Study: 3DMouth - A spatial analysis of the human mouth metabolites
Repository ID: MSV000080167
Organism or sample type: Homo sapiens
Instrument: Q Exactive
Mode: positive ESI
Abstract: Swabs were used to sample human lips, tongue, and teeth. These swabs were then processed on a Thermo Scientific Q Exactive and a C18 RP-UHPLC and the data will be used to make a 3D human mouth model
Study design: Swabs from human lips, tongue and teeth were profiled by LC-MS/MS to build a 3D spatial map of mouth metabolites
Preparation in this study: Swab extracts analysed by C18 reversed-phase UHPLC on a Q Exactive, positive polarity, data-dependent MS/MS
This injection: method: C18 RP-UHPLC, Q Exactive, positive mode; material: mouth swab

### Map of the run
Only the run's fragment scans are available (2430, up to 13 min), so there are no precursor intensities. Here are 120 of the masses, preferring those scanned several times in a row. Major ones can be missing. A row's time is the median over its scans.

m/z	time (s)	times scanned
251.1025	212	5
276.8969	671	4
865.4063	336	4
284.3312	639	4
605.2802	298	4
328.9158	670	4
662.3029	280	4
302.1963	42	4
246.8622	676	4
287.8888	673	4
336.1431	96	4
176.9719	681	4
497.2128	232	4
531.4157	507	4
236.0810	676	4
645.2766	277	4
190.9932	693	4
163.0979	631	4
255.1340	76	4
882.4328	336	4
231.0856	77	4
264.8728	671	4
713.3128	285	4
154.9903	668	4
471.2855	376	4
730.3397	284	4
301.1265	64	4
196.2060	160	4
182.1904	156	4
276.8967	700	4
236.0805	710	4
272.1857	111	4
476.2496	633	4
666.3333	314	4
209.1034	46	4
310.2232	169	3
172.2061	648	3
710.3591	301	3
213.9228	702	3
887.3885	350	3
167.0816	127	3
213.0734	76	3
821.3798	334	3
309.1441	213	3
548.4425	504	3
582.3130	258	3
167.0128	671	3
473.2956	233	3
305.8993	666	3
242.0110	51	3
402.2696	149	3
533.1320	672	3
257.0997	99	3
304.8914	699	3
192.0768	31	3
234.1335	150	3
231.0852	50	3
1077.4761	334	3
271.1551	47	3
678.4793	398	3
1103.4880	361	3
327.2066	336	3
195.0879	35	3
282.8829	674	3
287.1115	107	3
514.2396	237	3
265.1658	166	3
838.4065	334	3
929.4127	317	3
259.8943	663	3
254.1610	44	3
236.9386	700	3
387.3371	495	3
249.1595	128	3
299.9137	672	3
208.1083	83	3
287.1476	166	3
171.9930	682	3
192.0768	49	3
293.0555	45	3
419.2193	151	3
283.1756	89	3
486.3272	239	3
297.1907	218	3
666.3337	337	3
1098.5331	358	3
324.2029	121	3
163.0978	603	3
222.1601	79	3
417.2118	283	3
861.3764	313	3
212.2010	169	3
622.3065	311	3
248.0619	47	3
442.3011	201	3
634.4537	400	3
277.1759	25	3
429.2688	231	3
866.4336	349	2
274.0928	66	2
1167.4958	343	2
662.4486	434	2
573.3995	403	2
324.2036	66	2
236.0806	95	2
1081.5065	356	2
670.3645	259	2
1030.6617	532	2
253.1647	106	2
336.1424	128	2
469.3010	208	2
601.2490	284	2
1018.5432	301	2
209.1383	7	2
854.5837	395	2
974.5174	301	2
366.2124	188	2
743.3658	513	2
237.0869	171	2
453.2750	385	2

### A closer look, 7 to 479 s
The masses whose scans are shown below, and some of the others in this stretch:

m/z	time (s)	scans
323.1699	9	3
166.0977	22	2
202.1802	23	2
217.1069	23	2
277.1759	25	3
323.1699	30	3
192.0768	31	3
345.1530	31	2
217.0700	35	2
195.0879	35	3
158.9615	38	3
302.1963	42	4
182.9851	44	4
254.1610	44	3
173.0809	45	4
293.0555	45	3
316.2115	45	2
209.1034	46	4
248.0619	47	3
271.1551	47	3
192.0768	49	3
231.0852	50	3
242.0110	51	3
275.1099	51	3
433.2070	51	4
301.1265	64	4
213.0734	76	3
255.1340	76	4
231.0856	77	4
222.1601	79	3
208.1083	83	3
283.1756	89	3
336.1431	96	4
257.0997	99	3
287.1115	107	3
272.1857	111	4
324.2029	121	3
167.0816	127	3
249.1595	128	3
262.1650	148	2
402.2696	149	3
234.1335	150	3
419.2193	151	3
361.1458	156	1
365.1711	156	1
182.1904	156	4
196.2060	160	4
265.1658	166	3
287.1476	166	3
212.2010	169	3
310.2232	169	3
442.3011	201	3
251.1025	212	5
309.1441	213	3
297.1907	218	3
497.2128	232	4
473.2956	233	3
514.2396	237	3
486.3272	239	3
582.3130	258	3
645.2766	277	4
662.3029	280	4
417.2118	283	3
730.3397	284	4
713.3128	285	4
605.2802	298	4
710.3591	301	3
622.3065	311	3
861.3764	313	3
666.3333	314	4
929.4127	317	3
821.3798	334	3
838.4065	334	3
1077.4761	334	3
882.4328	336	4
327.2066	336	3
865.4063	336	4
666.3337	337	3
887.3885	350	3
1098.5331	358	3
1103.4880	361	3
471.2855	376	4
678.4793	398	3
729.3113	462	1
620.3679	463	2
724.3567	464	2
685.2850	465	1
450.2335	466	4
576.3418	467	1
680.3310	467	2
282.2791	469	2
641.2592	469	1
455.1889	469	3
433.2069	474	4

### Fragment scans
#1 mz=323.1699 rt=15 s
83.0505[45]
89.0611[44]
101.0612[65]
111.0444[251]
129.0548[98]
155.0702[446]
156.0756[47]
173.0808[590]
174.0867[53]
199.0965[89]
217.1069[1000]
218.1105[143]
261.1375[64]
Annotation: Assigned ions: 217.1069 C10H17O5+, 129.0548 C6H9O3+, 111.0444 C6H7O2+, 101.0612 C5H9O2+, 89.0611 C4H9O2+, 83.0505 C5H7O+. The ion is C14H27O8+. Estimated probability 0.98. Class: Fatty Acyls.

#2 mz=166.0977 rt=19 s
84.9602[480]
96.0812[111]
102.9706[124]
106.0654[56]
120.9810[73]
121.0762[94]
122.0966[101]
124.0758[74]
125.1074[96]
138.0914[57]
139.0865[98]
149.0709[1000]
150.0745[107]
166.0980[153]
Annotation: C8H12N3O+; most likely C8H11N3O as [M+H]+. No structure assigned. Estimated probability 0.97.
Ranked candidates for C8H11N3O [M+H]+: (3-amino-4-methylphenyl)urea, Cc1ccc(NC(N)=O)cc1N (0.17) | (5-amino-2-methylphenyl)urea, Cc1ccc(N)cc1NC(N)=O (0.03) | none of these (0.80)

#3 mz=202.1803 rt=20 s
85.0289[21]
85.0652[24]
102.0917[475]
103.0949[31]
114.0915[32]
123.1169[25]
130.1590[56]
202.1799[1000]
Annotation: Fragment formulas: 123.1169 C9H15+, 102.0917 C5H12NO+, 85.0652 C5H9O+. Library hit: 4-Hydroxy-1-(2-hydroxyethyl)-2,2,6,6-tetramethylpiperidine; C11H23NO2; [M+H]+; CC1(C)CC(O)CC(C)(C)N1CCO.

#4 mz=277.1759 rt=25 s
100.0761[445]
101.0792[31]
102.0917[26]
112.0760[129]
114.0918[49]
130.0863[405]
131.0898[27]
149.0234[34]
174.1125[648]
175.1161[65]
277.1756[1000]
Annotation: C12H25N2O5+; most likely C12H24N2O5 as [M+H]+. No structure assigned. Estimated probability 0.92.
Ranked candidates for C12H24N2O5 [M+H]+: [O-][N+]1(CCOCC[N+]2([O-])CCOCC2)CCOCC1 (in silico) (0.15) | 4-[2-(2-morpholin-4-yloxyethoxy)ethoxy]morpholine, C(CON1CCOCC1)OCCON1CCOCC1 (0.04) | none of these (0.81)

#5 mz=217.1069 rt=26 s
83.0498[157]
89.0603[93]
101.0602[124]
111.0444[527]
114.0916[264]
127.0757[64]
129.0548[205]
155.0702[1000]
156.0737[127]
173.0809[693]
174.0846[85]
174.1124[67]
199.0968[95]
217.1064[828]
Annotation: Peaks explained: 129.0548 C6H9O3+, 111.0444 C6H7O2+. The ion is C10H17O5+. Estimated probability 0.99.

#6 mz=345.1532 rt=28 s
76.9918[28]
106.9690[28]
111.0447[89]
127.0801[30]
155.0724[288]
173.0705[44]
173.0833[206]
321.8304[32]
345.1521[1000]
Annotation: The ion is C14H26NaO8+. Estimated probability 0.96. Class: Fatty Acyls. Another ion of the same compound would help confirm this.

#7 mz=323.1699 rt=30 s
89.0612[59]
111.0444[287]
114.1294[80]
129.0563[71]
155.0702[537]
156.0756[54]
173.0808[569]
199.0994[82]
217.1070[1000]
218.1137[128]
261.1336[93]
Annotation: Assigned product ions: 261.1336 C12H21O6+, 217.1070 C10H17O5+, 129.0563 C6H9O3+, 111.0444 C6H7O2+. The ion is C14H27O8+. Estimated probability 0.98.

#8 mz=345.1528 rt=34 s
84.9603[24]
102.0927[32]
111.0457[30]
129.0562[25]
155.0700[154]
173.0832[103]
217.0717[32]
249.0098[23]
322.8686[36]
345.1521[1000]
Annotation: The ion is C14H26NaO8+. Another ion of the same compound would help confirm this. Estimated probability 0.97.

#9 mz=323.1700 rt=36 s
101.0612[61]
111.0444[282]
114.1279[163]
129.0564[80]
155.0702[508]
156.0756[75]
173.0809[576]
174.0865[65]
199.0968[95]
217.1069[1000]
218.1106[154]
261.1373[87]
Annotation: Peaks explained: 217.1069 C10H17O5+, 129.0564 C6H9O3+, 111.0444 C6H7O2+. The ion is C14H27O8+. Estimated probability 0.98.

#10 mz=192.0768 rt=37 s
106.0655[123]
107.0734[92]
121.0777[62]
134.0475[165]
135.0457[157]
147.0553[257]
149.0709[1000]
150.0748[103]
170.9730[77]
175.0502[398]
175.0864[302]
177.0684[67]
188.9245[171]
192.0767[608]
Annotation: Assigned ions: 175.0502 C9H7N2O2+, 149.0709 C8H9N2O+, 147.0553 C8H7N2O+, 135.0457 C8H7O2+, 121.0777 C7H9N2+, 106.0655 C7H8N+. C9H10N3O2+; most likely C9H9N3O2 as [M+H]+. No structure assigned. Estimated probability 0.91.

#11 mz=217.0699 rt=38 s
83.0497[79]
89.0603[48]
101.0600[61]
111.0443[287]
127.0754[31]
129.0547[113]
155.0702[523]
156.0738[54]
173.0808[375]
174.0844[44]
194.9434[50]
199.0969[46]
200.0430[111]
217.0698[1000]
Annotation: The ion is C8H10N4NaO2+. Another ion of the same compound would help confirm this. Estimated probability 0.97.

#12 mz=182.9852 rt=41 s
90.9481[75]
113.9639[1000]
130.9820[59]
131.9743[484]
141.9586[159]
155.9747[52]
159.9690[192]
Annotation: Likely inorganic or metal-containing ion. Estimated probability 0.80.

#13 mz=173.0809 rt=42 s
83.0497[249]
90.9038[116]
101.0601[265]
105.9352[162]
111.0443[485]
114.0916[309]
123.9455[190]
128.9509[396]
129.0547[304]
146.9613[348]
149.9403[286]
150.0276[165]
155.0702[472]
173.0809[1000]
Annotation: Peaks explained: 129.0547 C6H9O3+, 111.0443 C6H7O2+. Best ion formula, uncertain: C8H13O4+. May be an in-source fragment.

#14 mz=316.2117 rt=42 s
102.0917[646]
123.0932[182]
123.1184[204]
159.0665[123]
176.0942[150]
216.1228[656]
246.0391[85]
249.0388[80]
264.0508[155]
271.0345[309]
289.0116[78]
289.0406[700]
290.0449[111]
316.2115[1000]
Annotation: Peaks explained: 216.1228 C10H18NO4+, 123.1184 C9H15+, 102.0917 C5H12NO+. Best ion formula, uncertain: C16H30NO5+. Estimated probability 0.62.
Ranked candidates for C16H29NO5 [M+H]+: COC(=O)CCC(=O)OCCN1C(C)(C)CC(O)CC1(C)C (0.21) | CC1(C)CC(O)CC(C)(C)N1CCOC(=O)CCCC(=O)O (in silico) (0.05) | C=C(CC(=O)OC)OOCCN1C(C)(C)CC(O)CC1(C)C (0.05) | none of these (0.69)

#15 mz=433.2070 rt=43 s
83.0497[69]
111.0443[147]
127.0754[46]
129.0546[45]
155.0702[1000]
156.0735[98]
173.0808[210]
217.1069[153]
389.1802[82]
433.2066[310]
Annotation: Fragments: 389.1802 C18H29O9+, 217.1069 C10H17O5+, 111.0443 C6H7O2+. [M+H]+ of C20H32O10; best candidate, uncertain: 1,4,7,14,17,20-hexaoxacyclohexacosane-8,13,21,26-tetrone, O=C1CCCCC(=O)OCCOCCOC(=O)CCCCC(=O)OCCOCCO1. Estimated probability 0.67.
Ranked candidates for C20H32O10 [M+H]+: 1,4,7,14,17,20-hexaoxacyclohexacosane-8,13,21,26-tetrone, O=C1CCCCC(=O)OCCOCCOC(=O)CCCCC(=O)OCCOCCO1 (0.67) | none of these (0.33)

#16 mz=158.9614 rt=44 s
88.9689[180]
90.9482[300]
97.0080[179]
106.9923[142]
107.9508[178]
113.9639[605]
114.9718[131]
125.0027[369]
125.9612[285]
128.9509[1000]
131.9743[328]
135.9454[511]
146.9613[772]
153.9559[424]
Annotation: Likely salt cluster ion. Estimated probability 0.80.

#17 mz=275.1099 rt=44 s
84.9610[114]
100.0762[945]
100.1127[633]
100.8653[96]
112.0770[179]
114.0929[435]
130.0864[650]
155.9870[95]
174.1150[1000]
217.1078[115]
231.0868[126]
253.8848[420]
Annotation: Likely inorganic or metal-containing ion. A better scan would help confirm this. Estimated probability 0.73.

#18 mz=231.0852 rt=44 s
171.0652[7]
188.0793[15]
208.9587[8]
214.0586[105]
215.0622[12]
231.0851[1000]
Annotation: Mass differences fit NH3 to 214.0586, HNCO to 188.0793. Peaks explained: 214.0586 C9H9N3NaO2+, 188.0793 C8H11N3NaO+. Best ion formula, uncertain: C9H12N4NaO2+. Estimated probability 0.57.

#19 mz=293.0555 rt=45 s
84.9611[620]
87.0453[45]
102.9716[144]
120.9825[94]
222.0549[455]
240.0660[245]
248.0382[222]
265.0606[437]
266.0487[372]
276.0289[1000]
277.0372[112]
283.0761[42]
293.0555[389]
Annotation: Probably not a sample metabolite as such: iron adduct ion, FeC10H18N2O3Na+. Estimated probability 0.80.

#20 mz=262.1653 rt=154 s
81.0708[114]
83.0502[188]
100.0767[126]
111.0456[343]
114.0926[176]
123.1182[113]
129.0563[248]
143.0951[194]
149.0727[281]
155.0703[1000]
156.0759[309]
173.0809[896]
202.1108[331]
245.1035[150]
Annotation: Fragment formulas: 129.0563 C6H9O3+, 111.0456 C6H7O2+. C12H24NO5+; most likely C12H20O5 as [M+NH4]+. No structure assigned. Estimated probability 0.85.

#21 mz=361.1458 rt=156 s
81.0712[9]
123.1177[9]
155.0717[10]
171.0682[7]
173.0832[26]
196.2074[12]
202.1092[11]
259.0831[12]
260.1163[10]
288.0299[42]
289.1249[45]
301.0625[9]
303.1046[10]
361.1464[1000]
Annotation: C14H26NaO9+; most likely C14H26O9 as [M+Na]+. No structure assigned. A better scan would help confirm this. Estimated probability 0.70.
Ranked candidates for C14H26O9 [M+Na]+: O=C(O)CCOCCOCCOCCOCCOCCC(=O)O (0.29) | none of these (0.71)

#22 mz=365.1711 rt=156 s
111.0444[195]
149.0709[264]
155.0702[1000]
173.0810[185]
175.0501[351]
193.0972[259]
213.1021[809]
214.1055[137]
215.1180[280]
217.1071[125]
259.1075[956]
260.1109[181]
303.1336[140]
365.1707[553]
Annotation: Assigned product ions: 259.1075 C14H15N2O3+, 213.1021 C13H13N2O+. C18H25N2O6+; most likely C18H24N2O6 as [M+H]+. No structure assigned. Estimated probability 0.89.

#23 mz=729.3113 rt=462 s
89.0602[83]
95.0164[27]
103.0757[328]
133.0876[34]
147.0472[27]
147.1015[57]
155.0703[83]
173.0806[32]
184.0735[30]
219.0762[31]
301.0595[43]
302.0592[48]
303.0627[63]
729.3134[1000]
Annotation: By mass alone: 89.0602 C4H9O2+.

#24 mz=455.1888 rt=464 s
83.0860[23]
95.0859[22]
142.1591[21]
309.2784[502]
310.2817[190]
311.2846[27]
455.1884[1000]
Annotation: The ion is C20H32NaO10+. Another ion of the same compound would help confirm this.

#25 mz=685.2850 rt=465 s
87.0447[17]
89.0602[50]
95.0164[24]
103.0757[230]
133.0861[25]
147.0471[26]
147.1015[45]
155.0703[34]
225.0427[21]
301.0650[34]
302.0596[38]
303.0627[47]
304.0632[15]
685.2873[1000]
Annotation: By mass alone: 89.0602 C4H9O2+, 87.0447 C4H7O2+.

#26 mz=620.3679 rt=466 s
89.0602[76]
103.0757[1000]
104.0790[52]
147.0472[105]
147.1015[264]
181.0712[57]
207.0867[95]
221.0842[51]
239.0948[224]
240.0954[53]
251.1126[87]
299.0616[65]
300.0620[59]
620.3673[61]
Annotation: By mass alone: 89.0602 C4H9O2+. Ranked ion formulas (unconfirmed): C30H54NO12+, score 0.15.

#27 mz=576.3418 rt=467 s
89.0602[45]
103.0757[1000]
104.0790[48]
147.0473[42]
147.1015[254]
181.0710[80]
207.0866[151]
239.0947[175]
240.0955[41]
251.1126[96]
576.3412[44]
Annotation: Ranked ion formulas (unconfirmed): C28H50NO11+, score 0.20.

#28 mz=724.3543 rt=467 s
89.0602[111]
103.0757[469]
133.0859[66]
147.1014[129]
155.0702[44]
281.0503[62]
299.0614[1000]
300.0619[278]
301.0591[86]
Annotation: Likely siloxane background ion. Estimated probability 0.95.

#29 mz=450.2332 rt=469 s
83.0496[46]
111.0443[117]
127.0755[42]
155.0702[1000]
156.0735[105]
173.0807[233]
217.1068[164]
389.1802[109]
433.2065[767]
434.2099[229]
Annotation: Mass differences fit NH3 to 433.2065. Assigned product ions: 433.2065 C20H33O10+, 389.1802 C18H29O9+, 217.1068 C10H17O5+, 111.0443 C6H7O2+. [M+NH4]+ of C20H32O10, probably 1,4,7,14,17,20-hexaoxacyclohexacosane-8,13,21,26-tetrone, O=C1CCCCC(=O)OCCOCCOC(=O)CCCCC(=O)OCCOCCO1. Estimated probability 0.74.
Ranked candidates for C20H32O10 [M+NH4]+: 1,4,7,14,17,20-hexaoxacyclohexacosane-8,13,21,26-tetrone, O=C1CCCCC(=O)OCCOCCOC(=O)CCCCC(=O)OCCOCCO1 (0.74) | none of these (0.26)

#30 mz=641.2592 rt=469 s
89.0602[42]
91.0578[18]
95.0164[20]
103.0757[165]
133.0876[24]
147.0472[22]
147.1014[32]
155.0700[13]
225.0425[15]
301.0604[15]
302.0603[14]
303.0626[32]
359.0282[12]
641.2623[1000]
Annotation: By mass alone: 89.0602 C4H9O2+.

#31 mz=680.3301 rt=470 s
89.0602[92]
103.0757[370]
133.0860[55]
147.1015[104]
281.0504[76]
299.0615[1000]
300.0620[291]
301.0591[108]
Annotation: Likely siloxane background ion. Estimated probability 0.95.

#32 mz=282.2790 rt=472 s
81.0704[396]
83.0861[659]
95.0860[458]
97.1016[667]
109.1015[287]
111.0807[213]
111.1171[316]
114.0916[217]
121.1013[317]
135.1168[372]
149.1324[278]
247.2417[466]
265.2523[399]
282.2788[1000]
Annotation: Mass differences fit NH3 to 265.2523, H2O + NH3 to 247.2417. Tentatively the lipid FA 18:1 amide (C18H35NO, [M+H]+). Estimated probability 0.52.

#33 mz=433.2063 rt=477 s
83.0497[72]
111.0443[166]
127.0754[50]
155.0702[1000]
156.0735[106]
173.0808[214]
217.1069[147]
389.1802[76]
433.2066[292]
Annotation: Assigned product ions: 389.1802 C18H29O9+, 217.1069 C10H17O5+, 111.0443 C6H7O2+, 83.0497 C5H7O+. [M+H]+ of C20H32O10; best candidate, uncertain: 1,4,7,14,17,20-hexaoxacyclohexacosane-8,13,21,26-tetrone, O=C1CCCCC(=O)OCCOCCOC(=O)CCCCC(=O)OCCOCCO1. Estimated probability 0.67.
Ranked candidates for C20H32O10 [M+H]+: 1,4,7,14,17,20-hexaoxacyclohexacosane-8,13,21,26-tetrone, O=C1CCCCC(=O)OCCOCCOC(=O)CCCCC(=O)OCCOCCO1 (0.67) | none of these (0.33)

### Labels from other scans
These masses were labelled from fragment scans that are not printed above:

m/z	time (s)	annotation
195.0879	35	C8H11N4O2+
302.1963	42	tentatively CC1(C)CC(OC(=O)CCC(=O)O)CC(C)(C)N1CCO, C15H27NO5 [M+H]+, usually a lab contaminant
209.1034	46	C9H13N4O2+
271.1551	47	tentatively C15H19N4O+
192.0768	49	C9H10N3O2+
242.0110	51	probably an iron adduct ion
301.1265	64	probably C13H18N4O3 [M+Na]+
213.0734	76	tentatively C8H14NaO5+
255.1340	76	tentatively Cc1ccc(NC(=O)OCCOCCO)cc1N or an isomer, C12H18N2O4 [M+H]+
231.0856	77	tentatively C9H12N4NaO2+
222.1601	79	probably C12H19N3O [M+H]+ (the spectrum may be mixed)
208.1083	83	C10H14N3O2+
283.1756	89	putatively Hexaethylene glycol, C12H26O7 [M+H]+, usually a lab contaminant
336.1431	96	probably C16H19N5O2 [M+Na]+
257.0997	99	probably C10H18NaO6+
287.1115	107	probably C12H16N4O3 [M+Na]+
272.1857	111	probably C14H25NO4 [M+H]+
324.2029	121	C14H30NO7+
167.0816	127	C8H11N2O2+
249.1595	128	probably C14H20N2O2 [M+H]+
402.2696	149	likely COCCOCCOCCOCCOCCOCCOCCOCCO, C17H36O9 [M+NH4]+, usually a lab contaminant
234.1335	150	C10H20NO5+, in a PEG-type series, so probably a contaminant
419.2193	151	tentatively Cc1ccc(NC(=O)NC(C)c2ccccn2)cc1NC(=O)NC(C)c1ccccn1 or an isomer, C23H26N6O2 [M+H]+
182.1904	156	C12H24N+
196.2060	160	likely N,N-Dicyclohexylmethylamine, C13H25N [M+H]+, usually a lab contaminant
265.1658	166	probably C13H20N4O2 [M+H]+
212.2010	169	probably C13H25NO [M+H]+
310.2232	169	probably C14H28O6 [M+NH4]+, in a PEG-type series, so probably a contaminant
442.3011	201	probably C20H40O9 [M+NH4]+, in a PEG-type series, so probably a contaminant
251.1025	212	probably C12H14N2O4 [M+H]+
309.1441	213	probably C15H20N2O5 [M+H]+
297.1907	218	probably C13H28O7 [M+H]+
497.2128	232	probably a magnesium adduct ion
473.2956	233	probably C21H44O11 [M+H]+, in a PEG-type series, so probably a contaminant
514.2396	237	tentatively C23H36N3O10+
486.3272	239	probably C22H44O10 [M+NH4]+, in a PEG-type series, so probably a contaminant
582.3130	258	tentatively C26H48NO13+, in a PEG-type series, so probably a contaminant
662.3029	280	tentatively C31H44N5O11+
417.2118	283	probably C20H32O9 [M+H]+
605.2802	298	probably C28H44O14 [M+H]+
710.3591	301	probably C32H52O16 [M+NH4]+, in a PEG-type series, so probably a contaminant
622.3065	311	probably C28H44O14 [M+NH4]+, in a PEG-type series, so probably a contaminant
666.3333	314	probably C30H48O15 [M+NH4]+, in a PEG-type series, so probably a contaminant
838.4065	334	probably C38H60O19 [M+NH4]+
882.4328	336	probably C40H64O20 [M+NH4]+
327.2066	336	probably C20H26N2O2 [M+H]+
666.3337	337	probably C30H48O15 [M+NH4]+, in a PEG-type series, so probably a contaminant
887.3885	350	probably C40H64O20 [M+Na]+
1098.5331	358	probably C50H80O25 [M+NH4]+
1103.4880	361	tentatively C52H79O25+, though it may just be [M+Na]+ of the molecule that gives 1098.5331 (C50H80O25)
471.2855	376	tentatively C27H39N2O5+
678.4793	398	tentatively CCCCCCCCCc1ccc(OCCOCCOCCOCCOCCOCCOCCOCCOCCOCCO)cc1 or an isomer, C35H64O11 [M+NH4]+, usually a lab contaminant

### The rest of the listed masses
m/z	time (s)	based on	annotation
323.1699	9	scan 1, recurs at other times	C14H27O8+ (perhaps background, or a peak's tail)
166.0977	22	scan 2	probably C8H11N3O [M+H]+
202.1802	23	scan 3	putatively 4-Hydroxy-1-(2-hydroxyethyl)-2,2,6,6-tetramethylpiperidine, C11H23NO2 [M+H]+, usually a lab contaminant
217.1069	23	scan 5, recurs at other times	C10H17O5+ (perhaps background, or a peak's tail)
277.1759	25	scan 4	probably C12H24N2O5 [M+H]+
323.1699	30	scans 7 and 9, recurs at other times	C14H27O8+ (perhaps background, or a peak's tail)
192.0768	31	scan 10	probably C9H9N3O2 [M+H]+
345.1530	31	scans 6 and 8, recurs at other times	probably C14H26NaO8+ (perhaps background, or a peak's tail)
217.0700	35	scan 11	probably C8H10N4NaO2+
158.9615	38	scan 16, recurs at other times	probably a salt cluster ion (perhaps background, or a peak's tail)
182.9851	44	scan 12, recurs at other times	probably an inorganic or metal-containing ion (perhaps background, or a peak's tail)
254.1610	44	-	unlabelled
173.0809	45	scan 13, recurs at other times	tentatively C8H13O4+ (perhaps background, or a peak's tail)
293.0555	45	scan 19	probably an iron adduct ion
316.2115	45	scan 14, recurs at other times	tentatively C16H30NO5+ (perhaps background, or a peak's tail)
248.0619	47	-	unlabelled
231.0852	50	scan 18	tentatively C9H12N4NaO2+
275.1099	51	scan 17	probably an inorganic or metal-containing ion
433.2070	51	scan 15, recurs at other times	tentatively 1,4,7,14,17,20-hexaoxacyclohexacosane-8,13,21,26-tetrone, C20H32O10 [M+H]+, usually a lab contaminant (perhaps background, or a peak's tail)
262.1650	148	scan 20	probably C12H20O5 [M+NH4]+, in a PEG-type series, so probably a contaminant
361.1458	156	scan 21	probably C14H26O9 [M+Na]+
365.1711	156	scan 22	probably C18H24N2O6 [M+H]+
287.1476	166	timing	probably [M+Na]+ of the molecule that gives 265.1658 (C13H20N4O2)
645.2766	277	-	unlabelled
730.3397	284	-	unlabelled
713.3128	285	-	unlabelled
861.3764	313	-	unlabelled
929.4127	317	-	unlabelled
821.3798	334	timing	probably [M+H]+ of the molecule that gives 838.4065 (C38H60O19)
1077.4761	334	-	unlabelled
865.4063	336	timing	probably [M+H]+ of the molecule that gives 882.4328 (C40H64O20)
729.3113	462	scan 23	unlabelled
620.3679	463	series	likely an ethoxylated polymer, one of a series 44.026 Da apart in neutral mass
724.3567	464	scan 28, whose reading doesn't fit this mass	likely an ethoxylated polymer, one of a series 44.026 Da apart in neutral mass
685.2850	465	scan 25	unlabelled
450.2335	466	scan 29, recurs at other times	likely 1,4,7,14,17,20-hexaoxacyclohexacosane-8,13,21,26-tetrone, C20H32O10 [M+NH4]+, usually a lab contaminant (perhaps background, or a peak's tail)
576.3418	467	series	likely an ethoxylated polymer, one of a series 44.026 Da apart in neutral mass
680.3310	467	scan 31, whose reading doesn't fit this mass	likely an ethoxylated polymer, one of a series 44.026 Da apart in neutral mass
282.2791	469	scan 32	tentatively FA 18:1 amide, C18H35NO [M+H]+, usually a lab contaminant
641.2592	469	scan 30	unlabelled
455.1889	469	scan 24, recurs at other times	probably C20H32NaO10+ (perhaps background, or a peak's tail)
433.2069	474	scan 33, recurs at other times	tentatively 1,4,7,14,17,20-hexaoxacyclohexacosane-8,13,21,26-tetrone, C20H32O10 [M+H]+, usually a lab contaminant (perhaps background, or a peak's tail)

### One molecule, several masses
- At 166 s, 2 masses probably come from one molecule, C13H20N4O2: 265.1658 [M+H]+ and 287.1476 [M+Na]+.
- At 334 s, 2 masses probably come from one molecule, C38H60O19: 838.4065 [M+NH4]+ and 821.3798 [M+H]+.
- At 336 s, 2 masses probably come from one molecule, C40H64O20: 882.4328 [M+NH4]+ and 865.4063 [M+H]+.